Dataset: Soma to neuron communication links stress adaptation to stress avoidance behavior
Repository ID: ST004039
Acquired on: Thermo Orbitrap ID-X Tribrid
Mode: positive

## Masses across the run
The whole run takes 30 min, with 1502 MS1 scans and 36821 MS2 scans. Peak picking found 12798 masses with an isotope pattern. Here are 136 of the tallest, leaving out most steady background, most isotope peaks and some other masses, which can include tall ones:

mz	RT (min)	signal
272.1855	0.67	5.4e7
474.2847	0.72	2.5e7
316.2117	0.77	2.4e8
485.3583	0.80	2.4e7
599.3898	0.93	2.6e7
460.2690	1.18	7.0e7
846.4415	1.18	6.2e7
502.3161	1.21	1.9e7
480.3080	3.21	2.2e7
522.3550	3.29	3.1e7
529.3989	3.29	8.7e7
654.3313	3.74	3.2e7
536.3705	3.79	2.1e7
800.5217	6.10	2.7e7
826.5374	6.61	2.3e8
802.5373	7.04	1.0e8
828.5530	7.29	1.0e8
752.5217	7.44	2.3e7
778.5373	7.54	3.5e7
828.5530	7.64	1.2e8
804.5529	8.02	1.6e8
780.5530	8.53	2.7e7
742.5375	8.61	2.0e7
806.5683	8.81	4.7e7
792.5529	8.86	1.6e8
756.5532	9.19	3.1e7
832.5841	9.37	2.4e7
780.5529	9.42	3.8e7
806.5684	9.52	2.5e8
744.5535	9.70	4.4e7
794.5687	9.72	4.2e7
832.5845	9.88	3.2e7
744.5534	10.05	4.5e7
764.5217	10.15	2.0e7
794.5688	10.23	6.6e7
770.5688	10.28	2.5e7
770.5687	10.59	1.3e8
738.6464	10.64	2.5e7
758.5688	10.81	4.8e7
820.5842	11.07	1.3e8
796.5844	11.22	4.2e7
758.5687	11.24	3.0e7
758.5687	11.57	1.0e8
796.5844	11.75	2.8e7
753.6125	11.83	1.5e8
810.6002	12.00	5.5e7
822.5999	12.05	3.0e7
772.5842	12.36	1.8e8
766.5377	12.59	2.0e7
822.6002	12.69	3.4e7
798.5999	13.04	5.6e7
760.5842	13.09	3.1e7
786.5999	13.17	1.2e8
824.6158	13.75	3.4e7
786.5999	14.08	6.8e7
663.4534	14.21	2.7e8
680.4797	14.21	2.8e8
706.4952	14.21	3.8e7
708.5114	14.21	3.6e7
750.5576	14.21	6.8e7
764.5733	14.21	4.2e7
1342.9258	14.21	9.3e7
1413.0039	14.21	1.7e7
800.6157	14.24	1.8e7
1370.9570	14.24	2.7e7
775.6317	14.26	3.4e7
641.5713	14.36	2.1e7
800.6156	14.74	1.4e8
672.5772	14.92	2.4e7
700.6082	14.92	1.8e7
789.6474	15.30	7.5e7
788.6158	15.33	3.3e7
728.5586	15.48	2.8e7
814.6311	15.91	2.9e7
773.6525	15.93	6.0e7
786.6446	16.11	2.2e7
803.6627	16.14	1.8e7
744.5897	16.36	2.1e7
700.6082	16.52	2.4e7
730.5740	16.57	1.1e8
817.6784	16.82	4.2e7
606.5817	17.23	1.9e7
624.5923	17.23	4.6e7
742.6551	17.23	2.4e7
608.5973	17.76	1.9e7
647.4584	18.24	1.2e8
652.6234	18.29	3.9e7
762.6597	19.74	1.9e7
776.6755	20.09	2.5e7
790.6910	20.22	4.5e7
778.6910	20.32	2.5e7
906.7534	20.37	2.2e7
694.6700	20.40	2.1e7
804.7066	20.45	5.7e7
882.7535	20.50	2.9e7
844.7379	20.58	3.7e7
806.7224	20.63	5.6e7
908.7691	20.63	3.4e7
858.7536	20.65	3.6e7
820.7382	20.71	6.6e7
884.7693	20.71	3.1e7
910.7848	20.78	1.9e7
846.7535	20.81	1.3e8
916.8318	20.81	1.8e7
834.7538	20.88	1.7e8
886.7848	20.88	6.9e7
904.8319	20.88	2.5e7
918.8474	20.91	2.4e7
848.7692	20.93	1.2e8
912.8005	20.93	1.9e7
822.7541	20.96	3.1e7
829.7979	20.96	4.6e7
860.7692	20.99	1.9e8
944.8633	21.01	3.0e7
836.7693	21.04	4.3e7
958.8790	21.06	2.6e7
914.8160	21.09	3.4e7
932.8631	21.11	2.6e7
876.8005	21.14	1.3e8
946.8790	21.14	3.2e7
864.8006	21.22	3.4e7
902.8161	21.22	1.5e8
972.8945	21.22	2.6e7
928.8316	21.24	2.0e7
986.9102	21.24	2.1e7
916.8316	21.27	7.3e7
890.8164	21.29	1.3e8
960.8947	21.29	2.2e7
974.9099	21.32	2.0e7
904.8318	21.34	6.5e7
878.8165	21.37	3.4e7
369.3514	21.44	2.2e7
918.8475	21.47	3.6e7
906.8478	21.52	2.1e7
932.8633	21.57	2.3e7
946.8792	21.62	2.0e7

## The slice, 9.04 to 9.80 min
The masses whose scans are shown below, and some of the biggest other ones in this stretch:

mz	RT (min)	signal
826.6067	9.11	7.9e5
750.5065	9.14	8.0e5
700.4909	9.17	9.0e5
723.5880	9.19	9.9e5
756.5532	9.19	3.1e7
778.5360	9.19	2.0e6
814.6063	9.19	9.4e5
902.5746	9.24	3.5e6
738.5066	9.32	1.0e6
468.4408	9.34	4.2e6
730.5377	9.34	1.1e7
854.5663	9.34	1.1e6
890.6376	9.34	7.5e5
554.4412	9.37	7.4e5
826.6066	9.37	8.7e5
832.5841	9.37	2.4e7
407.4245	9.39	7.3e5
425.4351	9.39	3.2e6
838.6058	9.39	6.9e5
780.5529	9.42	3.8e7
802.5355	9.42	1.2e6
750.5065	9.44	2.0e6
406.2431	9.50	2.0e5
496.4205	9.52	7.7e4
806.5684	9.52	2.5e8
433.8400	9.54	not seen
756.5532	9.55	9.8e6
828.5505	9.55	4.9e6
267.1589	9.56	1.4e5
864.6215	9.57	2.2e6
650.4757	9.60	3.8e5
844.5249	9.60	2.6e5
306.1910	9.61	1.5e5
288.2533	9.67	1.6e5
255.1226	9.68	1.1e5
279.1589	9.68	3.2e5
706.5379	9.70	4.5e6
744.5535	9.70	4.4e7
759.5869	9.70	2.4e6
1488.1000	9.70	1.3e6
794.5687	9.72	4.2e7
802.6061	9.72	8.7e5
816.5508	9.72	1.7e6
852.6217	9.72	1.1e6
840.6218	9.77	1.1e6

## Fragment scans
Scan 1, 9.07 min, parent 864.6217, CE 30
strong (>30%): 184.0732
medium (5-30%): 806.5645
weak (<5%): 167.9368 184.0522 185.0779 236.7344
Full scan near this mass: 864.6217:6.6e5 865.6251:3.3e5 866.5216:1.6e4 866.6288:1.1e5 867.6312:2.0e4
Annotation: Ion formula probably C48H87N3O8P+. This ion alone may not settle the call. Confidence 0.60.
Assigned peaks: m/z 184.0732 C5H15NO4P+

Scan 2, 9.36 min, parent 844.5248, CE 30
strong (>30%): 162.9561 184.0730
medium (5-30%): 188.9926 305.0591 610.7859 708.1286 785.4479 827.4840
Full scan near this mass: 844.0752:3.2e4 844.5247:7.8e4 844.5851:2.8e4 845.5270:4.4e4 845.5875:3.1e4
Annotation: A weak lead: PC 38:6, C46H80NO8P, [M+K]+. This ion alone may not settle the call. Confidence 0.64.
Assigned peaks: m/z 785.4479 C43H71KO8P+ loss of C3H9N | m/z 162.9561 C2H5KO4P+

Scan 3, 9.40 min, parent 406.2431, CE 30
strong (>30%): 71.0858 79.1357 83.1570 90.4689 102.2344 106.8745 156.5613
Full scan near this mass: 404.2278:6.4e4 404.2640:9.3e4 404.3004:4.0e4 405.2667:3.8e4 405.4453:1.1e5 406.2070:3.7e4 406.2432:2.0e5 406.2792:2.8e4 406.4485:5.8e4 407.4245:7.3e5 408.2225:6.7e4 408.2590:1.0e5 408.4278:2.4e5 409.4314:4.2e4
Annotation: Ion formula probably C19H36NO8+. A better scan would help confirm this. Some main peaks are unassigned, so the spectrum may be mixed. The spectrum may be mixed.

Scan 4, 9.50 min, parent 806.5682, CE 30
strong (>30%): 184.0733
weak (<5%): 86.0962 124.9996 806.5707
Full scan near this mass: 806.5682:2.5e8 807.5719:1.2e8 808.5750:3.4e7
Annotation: Comes out with scan 2, and the two masses fit one molecule, C46H80NO8P, as [M+K]+ there and [M+H]+ here. [M+H]+ of PC 38:6, C46H80NO8P. Confidence 0.96.
Assigned peaks: m/z 806.5707 C46H81NO8P+ (precursor) | m/z 184.0733 C5H15NO4P+

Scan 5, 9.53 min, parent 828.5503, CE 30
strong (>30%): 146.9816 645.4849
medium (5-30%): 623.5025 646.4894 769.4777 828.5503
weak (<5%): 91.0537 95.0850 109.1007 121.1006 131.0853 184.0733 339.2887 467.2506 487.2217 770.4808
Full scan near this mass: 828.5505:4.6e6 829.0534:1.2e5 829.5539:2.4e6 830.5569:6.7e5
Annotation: Ion formula C46H80NNaO8P+; adduct and structure open. Confidence 0.99. Likely class: Glycerophospholipids.
Assigned peaks: m/z 828.5503 C46H80NNaO8P+ (precursor) | m/z 769.4777 C43H71NaO8P+ loss of C3H9N | m/z 623.5025 C41H67O4+ | m/z 339.2887 C21H39O3+ | m/z 146.9816 C2H5NaO4P+

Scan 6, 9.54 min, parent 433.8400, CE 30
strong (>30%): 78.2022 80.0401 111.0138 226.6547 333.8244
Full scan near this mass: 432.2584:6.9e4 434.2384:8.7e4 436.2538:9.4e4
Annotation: Ion formula probably C10H6BrKNO7S2+. Some main peaks are unassigned, so the spectrum may be mixed.

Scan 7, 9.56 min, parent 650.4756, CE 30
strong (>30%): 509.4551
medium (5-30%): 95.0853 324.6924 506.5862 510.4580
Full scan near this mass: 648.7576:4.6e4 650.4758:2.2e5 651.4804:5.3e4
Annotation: Lipid: PE 29:0 (C34H68NO8P, [M+H]+). Only the total of carbons and double bonds is known.
Assigned peaks: m/z 509.4551 C32H61O4+ loss of C2H8NO4P | m/z 95.0853 C7H11+

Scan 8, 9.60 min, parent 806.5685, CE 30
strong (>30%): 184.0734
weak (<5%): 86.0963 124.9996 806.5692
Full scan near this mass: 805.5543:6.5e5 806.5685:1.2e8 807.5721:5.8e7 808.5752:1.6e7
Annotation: This mass peaks at the same time as that of scan 2, and the two masses fit one molecule, C46H80NO8P, as [M+K]+ there and [M+H]+ here. [M+H]+ of PC 38:6, C46H80NO8P. Confidence 0.96.
Assigned peaks: m/z 806.5692 C46H81NO8P+ (precursor) | m/z 184.0734 C5H15NO4P+

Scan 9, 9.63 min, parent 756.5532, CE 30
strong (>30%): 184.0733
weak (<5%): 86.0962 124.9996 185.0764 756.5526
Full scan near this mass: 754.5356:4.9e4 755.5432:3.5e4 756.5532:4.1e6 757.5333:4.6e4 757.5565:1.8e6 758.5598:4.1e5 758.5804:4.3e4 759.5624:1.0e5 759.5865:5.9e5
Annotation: Likely formula C42H78NO8P ([M+H]+, ion C42H79NO8P+). Confidence 0.98. Likely class: Glycerophospholipids.
Assigned peaks: m/z 756.5526 C42H79NO8P+ (precursor) | m/z 184.0733 C5H15NO4P+

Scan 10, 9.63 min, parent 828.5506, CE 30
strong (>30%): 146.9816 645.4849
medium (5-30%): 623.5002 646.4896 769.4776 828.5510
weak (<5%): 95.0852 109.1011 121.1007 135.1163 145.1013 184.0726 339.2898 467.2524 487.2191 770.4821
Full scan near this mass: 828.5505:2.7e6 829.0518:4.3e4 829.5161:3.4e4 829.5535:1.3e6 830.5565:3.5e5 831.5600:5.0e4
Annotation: Ion formula C46H80NNaO8P+; adduct and structure open. Confidence 0.99. Likely class: Glycerophospholipids.
Assigned peaks: m/z 828.5510 C46H80NNaO8P+ (precursor) | m/z 769.4776 C43H71NaO8P+ loss of C3H9N | m/z 146.9816 C2H5NaO4P+

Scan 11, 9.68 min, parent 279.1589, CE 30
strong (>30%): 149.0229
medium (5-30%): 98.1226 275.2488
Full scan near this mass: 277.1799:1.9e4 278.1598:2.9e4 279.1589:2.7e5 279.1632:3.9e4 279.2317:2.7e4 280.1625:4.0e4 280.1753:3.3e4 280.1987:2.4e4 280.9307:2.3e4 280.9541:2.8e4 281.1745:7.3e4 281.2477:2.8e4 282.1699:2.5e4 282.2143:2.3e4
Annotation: Ion formula C16H23O4+; adduct and structure open. Confidence 0.99. Likely class: Benzene and substituted derivatives.
Possible structures for C16H22O4 [M+H]+ (probability): 26% Dibutyl phthalate, CCCCOC(=O)c1ccccc1C(=O)OCCCC | 6% Diisobutyl phthalate, CC(C)COC(=O)c1ccccc1C(=O)OCC(C)C | 5% Octyl hydrogen phthalate, CCCCCCCCOC(=O)c1ccccc1C(=O)O | 63% none of these
Assigned peaks: m/z 149.0229 C8H5O3+ loss of C8H18O

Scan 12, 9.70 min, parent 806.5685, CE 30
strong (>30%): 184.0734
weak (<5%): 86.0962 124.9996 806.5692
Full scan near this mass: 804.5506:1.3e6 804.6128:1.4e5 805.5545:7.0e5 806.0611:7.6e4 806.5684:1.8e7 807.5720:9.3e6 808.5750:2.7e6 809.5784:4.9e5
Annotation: This mass peaks at the same time as that of scan 2, and together they fit one molecule, C46H80NO8P, as [M+K]+ there and [M+H]+ here. [M+H]+ of PC 38:6, C46H80NO8P. Confidence 0.96.
Assigned peaks: m/z 806.5692 C46H81NO8P+ (precursor) | m/z 184.0734 C5H15NO4P+

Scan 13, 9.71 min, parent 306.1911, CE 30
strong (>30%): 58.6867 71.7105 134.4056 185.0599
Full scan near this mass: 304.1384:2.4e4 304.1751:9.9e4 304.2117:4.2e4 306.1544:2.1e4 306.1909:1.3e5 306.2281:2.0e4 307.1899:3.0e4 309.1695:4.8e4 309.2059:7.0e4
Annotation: Ion formula probably C14H28NO6+. A better scan would help confirm this. Some main peaks are unassigned, so the spectrum may be mixed.

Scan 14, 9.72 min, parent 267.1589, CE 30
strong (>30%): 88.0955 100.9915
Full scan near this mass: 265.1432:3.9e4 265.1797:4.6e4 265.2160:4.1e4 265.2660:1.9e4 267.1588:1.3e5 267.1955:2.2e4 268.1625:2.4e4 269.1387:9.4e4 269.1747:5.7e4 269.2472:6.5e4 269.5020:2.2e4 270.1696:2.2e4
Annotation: Ion formula probably C15H23O4+. A better scan would help confirm this. Some main peaks are unassigned, so the spectrum may be mixed.

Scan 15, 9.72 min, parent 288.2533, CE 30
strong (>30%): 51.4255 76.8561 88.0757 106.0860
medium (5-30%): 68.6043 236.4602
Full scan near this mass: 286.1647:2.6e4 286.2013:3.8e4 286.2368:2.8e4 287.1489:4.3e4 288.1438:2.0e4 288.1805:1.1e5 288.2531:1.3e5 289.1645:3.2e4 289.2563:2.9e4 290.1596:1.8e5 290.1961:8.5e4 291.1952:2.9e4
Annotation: [M+H]+ of C16H33NO3; probably Lauryl diethanolamide, CCCCCCCCCCCC(=O)N(CCO)CCO or a near isomer. Confidence 0.71.
Possible structures for C16H33NO3 [M+H]+ (probability): 44% Lauryl diethanolamide, CCCCCCCCCCCC(=O)N(CCO)CCO | 56% none of these
Assigned peaks: m/z 106.0860 C4H12NO2+ loss of C12H22O | m/z 88.0757 C4H10NO+

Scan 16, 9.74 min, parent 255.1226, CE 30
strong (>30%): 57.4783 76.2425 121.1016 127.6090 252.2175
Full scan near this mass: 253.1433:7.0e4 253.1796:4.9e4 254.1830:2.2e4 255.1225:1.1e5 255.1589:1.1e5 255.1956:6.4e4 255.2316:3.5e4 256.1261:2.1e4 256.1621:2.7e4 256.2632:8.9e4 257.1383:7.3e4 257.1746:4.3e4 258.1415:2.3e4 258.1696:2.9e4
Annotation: Ion formula probably C13H19O5+. This ion alone may not settle the call. Some main peaks are unassigned, so the spectrum may be mixed. The spectrum may be mixed.

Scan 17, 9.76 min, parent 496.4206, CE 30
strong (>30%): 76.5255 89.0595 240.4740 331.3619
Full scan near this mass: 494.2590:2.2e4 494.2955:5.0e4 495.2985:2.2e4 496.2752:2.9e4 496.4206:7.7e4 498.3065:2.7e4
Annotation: Ion formula probably C26H58NO7+. A better scan would help confirm this.

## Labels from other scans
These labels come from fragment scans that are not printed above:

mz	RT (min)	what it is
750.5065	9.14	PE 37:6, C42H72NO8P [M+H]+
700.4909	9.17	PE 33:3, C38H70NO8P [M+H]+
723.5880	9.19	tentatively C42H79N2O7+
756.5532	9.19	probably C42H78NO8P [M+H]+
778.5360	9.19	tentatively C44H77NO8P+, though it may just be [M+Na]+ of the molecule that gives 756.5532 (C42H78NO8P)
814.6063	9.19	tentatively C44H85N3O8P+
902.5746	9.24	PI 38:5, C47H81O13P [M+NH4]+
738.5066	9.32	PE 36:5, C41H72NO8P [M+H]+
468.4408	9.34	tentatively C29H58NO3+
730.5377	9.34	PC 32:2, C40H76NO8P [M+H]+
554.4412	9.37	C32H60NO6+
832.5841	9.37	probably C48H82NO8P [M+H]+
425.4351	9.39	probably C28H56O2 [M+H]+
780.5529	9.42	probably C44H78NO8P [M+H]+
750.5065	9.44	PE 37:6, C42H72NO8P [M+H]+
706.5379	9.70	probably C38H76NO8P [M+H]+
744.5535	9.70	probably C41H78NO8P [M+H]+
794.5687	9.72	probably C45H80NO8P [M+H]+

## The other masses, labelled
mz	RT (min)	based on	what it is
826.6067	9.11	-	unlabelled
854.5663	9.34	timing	probably [M+Na]+ of the molecule that gives 832.5841 (C48H82NO8P)
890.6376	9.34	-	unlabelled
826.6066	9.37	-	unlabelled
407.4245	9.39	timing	probably [M+H-H2O]+ of the molecule that gives 425.4351 (C28H56O2)
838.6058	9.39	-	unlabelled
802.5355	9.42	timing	probably [M+Na]+ of the molecule that gives 780.5529 (C44H78NO8P)
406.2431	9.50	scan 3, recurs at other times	tentatively C19H36NO8+ (the spectrum may be mixed) (perhaps background, or a peak's tail)
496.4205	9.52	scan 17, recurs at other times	tentatively C26H58NO7+ (perhaps background, or a peak's tail)
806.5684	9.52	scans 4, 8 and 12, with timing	probably [M+H]+ of the molecule that gives 844.5249 (tentatively PC 38:6)
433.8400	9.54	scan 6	tentatively C10H6BrKNO7S2+ (the spectrum may be mixed) (not in the survey scan, so doubtful)
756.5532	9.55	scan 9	probably C42H78NO8P [M+H]+
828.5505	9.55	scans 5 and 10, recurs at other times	C46H80NNaO8P+ (perhaps background, or a peak's tail)
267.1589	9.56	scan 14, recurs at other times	tentatively C15H23O4+ (the spectrum may be mixed) (perhaps background, or a peak's tail)
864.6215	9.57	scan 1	tentatively C48H87N3O8P+
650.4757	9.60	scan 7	PE 29:0, C34H68NO8P [M+H]+
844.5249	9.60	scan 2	tentatively PC 38:6, C46H80NO8P [M+K]+
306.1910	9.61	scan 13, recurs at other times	tentatively C14H28NO6+ (the spectrum may be mixed) (perhaps background, or a peak's tail)
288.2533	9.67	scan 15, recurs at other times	likely Lauryl diethanolamide or an isomer, C16H33NO3 [M+H]+, usually a lab contaminant (perhaps background, or a peak's tail)
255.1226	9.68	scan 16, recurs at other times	tentatively C13H19O5+ (the spectrum may be mixed) (perhaps background, or a peak's tail)
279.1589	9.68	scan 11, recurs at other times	C16H23O4+ (perhaps background, or a peak's tail)
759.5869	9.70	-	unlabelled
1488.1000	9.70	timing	probably [2M+H]+ of the molecule that gives 744.5535 (C41H78NO8P)
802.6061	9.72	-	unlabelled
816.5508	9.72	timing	probably [M+Na]+ of the molecule that gives 794.5687 (C45H80NO8P)
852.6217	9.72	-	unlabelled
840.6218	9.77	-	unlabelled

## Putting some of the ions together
- At 9.37 min, 2 masses probably come from one molecule, C48H82NO8P: 832.5841 [M+H]+ and 854.5663 [M+Na]+.
- At 9.39 min, 2 masses probably come from one molecule, C28H56O2: 425.4351 [M+H]+ and 407.4245 [M+H-H2O]+.
- At 9.42 min, 2 masses probably come from one molecule, C44H78NO8P: 780.5529 [M+H]+ and 802.5355 [M+Na]+.
- At 9.60 min, 2 masses probably come from one molecule, tentatively PC 38:6 (C46H80NO8P): 844.5249 [M+K]+ and 806.5684 [M+H]+.
- At 9.70 min, 2 masses probably come from one molecule, C41H78NO8P: 744.5535 [M+H]+ and 1488.1000 [2M+H]+.
- At 9.72 min, 2 masses probably come from one molecule, C45H80NO8P: 794.5687 [M+H]+ and 816.5508 [M+Na]+.